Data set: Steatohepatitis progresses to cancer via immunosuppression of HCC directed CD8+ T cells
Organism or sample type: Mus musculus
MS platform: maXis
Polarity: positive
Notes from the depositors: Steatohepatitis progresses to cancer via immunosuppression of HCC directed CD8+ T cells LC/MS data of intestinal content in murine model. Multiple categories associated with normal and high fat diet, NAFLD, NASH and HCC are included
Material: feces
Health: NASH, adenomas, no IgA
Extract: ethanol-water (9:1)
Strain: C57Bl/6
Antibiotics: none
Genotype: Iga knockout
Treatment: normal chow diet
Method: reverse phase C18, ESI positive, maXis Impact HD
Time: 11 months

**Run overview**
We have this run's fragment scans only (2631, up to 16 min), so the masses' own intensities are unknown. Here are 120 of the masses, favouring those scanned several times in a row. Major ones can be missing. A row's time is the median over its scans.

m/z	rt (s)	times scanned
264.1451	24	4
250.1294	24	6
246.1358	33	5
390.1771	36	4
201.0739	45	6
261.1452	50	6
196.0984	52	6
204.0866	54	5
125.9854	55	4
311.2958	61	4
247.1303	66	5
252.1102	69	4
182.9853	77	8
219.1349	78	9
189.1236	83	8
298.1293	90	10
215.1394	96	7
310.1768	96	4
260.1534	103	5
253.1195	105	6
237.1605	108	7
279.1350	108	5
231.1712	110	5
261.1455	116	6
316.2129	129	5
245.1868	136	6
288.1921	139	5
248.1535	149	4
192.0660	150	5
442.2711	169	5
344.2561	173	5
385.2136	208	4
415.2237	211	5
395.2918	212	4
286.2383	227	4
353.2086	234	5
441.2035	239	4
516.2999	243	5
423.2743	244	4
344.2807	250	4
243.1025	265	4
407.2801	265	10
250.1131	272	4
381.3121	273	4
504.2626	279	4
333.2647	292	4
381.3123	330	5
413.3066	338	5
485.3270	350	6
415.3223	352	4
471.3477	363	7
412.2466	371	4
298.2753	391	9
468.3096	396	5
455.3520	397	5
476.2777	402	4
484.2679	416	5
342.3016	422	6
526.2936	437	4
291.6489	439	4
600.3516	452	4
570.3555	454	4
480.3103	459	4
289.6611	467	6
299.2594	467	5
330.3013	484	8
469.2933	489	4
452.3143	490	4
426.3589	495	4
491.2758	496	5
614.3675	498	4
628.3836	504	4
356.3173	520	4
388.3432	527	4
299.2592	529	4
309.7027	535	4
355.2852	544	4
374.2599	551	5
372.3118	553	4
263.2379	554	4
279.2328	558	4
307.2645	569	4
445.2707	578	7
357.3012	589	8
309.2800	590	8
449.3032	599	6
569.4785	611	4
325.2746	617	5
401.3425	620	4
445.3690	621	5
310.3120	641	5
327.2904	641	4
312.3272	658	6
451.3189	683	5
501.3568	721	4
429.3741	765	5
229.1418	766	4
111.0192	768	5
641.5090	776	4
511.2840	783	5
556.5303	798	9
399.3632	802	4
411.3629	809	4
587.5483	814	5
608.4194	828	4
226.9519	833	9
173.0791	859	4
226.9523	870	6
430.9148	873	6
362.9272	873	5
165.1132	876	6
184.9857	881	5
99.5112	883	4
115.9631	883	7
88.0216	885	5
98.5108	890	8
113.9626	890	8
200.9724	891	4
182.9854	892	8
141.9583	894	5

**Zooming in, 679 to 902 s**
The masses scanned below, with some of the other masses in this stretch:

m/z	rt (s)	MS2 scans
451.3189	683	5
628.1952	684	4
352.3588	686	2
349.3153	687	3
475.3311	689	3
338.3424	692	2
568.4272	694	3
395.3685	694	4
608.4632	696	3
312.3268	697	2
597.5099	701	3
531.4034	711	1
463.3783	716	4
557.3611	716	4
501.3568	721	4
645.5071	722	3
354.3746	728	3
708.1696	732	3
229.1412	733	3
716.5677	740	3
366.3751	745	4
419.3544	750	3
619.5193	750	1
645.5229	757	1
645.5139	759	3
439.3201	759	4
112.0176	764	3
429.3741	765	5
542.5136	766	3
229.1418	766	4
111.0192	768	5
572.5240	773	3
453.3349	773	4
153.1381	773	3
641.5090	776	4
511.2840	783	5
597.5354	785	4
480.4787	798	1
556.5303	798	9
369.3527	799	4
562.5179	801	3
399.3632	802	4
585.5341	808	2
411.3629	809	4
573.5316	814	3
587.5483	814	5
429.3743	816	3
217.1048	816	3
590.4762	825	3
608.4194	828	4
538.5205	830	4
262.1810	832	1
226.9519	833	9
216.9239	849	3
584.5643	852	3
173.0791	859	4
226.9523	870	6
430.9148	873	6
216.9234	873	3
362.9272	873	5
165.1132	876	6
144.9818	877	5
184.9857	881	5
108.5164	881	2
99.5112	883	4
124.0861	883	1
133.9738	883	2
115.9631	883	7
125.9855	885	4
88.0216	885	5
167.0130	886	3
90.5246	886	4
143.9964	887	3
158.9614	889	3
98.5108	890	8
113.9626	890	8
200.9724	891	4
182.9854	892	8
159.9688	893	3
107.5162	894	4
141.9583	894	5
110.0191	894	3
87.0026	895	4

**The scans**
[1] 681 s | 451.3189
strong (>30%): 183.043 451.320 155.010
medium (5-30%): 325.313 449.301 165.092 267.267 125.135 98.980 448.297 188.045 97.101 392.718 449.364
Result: Formula candidates: C23H48O6P+ 0.39. By mass alone: 97.101 C7H13+.

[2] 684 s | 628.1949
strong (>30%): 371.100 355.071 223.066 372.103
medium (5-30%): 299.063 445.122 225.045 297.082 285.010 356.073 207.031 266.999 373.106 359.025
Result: Likely siloxane background ion.

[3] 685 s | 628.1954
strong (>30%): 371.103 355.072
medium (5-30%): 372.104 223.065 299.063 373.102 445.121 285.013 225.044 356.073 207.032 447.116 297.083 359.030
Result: Likely siloxane background ion.

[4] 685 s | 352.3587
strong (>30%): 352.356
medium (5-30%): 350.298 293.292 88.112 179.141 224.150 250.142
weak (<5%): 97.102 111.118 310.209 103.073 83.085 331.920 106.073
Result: Tentative composition C23H46NO+. This scan alone may not settle the call.

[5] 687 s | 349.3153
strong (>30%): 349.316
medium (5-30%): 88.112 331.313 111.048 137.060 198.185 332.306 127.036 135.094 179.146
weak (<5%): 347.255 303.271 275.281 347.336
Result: Mass differences fit C2H6O to 303.271. By mass alone: 88.112 C5H14N+.

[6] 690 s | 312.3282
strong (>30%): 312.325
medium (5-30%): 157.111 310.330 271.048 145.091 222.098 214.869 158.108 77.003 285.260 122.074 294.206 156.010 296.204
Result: Tentative composition C20H42NO+. This scan alone may not settle the call.

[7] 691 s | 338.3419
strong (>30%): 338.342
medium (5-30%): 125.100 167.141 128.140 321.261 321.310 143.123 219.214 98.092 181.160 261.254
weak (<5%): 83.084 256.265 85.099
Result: Ion formula C22H44NO+; adduct and structure open. This scan alone may not settle the call.

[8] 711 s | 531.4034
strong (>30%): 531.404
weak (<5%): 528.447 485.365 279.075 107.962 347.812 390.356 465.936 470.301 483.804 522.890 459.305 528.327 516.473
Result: Tentative composition C31H56NaO5+. This ion alone may not settle the call.

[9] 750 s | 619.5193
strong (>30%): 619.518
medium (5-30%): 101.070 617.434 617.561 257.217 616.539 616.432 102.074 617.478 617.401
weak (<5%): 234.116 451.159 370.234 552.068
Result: By mass alone: 101.070 C4H9N2O+.

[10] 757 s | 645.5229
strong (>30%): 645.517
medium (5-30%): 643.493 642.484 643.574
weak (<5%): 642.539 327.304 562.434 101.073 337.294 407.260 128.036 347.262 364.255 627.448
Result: No annotation.

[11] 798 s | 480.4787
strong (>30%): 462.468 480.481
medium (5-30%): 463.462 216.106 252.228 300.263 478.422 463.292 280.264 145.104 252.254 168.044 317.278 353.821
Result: Tentative composition C31H62NO2+.

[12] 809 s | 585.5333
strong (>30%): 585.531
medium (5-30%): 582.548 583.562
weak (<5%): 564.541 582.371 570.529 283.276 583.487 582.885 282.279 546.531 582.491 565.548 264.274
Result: Ion formula C36H70N2NaO2+; adduct and structure open. This ion alone may not settle the call.

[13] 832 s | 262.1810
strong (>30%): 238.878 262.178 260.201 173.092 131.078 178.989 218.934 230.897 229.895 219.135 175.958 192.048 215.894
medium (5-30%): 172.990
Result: Tentative composition C16H24NO2+. This scan alone may not settle the call.

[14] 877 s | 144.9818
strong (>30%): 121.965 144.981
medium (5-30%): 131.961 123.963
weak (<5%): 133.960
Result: Likely inorganic or metal-containing ion.

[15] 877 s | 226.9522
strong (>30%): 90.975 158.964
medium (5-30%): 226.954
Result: Likely salt cluster ion.

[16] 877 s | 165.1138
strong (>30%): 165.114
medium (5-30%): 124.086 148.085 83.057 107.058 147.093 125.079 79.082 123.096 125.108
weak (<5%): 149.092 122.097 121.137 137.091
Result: Ion formula C8H13N4+; adduct and structure open. This scan alone may not settle the call.

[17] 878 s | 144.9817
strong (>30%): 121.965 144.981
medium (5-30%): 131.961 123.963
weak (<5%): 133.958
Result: Likely inorganic or metal-containing ion.

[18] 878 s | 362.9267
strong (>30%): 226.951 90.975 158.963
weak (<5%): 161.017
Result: Likely salt cluster ion.

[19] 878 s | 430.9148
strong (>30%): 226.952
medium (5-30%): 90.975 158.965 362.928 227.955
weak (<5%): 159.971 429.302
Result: Likely salt cluster ion.

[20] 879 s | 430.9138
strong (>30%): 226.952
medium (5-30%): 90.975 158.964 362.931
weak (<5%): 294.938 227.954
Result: Likely salt cluster ion.

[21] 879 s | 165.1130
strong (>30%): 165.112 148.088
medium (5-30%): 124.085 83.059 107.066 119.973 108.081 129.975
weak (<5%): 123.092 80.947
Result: Tentative composition C8H13N4+. This scan alone may not settle the call.

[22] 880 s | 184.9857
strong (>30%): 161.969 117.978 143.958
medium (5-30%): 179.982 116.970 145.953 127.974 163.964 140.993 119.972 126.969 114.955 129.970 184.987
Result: Likely inorganic or metal-containing ion.

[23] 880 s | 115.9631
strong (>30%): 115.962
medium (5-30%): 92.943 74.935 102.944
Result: Likely inorganic or metal-containing ion. This scan alone may not settle the call.

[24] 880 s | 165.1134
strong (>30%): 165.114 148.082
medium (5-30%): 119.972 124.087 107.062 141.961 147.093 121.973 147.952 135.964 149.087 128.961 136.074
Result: Ion formula C8H13N4+; adduct and structure open. This scan alone may not settle the call.

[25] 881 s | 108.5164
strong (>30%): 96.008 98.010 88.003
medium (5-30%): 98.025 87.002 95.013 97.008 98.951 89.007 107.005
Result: Unassigned.

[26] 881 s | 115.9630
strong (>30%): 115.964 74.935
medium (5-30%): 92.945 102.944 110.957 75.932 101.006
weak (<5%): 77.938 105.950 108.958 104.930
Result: Likely inorganic or metal-containing ion. This scan alone may not settle the call.

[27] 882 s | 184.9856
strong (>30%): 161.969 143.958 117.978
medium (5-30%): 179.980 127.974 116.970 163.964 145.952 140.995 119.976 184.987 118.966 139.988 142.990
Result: Likely inorganic or metal-containing ion.

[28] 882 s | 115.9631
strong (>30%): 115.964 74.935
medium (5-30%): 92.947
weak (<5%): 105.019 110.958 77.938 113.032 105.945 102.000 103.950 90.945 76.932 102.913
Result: Likely inorganic or metal-containing ion. This scan alone may not settle the call.

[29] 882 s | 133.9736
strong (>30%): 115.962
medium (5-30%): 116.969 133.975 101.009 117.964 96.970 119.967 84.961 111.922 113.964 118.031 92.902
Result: Ion C3H4NOS2+, likely [M+H]+ of C3H3NOS2; structure open. This scan alone may not settle the call.

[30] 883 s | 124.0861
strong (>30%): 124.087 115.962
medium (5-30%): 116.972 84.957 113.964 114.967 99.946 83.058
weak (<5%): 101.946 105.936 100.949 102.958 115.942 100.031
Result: Likely inorganic or metal-containing ion.

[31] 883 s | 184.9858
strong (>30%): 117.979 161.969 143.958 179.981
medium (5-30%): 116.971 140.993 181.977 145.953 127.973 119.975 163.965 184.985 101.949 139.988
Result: Likely inorganic or metal-containing ion.

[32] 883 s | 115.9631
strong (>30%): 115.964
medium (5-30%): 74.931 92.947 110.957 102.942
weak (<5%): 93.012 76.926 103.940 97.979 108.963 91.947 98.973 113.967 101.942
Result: Likely inorganic or metal-containing ion.

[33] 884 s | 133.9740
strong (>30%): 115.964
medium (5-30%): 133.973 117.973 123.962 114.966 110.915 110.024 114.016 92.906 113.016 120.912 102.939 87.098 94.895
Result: Likely inorganic or metal-containing ion.

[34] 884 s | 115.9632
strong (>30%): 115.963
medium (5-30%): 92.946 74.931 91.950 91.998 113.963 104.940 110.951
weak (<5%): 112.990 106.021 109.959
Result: Likely inorganic or metal-containing ion.

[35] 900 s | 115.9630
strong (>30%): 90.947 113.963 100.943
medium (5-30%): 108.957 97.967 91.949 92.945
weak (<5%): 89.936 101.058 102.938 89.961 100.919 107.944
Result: Likely inorganic or metal-containing ion.

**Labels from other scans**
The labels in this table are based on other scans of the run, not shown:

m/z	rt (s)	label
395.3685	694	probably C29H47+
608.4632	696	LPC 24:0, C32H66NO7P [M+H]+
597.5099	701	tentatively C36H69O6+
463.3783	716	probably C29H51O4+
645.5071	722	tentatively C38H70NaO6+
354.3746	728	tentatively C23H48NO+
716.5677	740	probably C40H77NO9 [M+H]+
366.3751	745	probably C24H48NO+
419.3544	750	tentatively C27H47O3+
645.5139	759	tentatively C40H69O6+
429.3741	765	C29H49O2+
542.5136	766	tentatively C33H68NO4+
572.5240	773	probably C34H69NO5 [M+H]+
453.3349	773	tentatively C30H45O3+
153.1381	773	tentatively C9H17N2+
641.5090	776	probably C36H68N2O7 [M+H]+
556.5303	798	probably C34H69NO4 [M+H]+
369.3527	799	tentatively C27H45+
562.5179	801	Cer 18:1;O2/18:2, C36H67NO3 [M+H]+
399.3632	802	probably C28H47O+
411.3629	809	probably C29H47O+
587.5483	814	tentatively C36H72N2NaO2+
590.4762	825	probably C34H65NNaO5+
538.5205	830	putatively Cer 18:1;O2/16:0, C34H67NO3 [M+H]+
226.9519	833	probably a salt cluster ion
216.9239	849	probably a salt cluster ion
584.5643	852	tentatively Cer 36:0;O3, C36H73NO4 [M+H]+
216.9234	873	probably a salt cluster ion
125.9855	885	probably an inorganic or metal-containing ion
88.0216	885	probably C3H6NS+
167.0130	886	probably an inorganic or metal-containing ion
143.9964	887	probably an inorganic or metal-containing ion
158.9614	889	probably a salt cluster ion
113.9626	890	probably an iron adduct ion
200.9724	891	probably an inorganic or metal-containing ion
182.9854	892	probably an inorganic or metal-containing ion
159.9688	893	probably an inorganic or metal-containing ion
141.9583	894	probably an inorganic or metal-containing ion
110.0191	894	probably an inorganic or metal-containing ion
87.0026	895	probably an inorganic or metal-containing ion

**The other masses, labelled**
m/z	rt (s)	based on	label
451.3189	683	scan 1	unknown
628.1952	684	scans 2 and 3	probably a siloxane background ion
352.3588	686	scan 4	tentatively C23H46NO+
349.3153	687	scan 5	unknown
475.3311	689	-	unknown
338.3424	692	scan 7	probably C22H44NO+
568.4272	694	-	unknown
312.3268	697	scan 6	tentatively C20H42NO+
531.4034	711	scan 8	tentatively C31H56NaO5+
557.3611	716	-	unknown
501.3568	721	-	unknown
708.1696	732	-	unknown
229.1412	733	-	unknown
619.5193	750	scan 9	unknown
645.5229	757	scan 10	unknown
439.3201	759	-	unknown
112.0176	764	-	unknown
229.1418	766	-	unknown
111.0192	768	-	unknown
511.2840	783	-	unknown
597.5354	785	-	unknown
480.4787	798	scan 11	tentatively C31H62NO2+
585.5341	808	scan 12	probably C36H70N2NaO2+
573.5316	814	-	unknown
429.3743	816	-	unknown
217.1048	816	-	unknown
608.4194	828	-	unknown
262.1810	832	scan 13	tentatively C16H24NO2+
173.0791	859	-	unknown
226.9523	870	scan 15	probably a salt cluster ion
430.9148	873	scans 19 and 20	probably a salt cluster ion
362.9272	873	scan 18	probably a salt cluster ion
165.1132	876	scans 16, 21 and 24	probably C8H13N4+
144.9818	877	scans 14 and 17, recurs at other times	probably an inorganic or metal-containing ion (perhaps background, or a peak's tail)
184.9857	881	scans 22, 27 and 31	probably an inorganic or metal-containing ion
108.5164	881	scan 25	unknown
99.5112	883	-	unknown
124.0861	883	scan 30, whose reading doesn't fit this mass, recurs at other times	unknown (perhaps background, or a peak's tail)
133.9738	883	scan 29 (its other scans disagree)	probably C3H3NOS2 [M+H]+
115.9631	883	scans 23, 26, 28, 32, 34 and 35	probably an inorganic or metal-containing ion
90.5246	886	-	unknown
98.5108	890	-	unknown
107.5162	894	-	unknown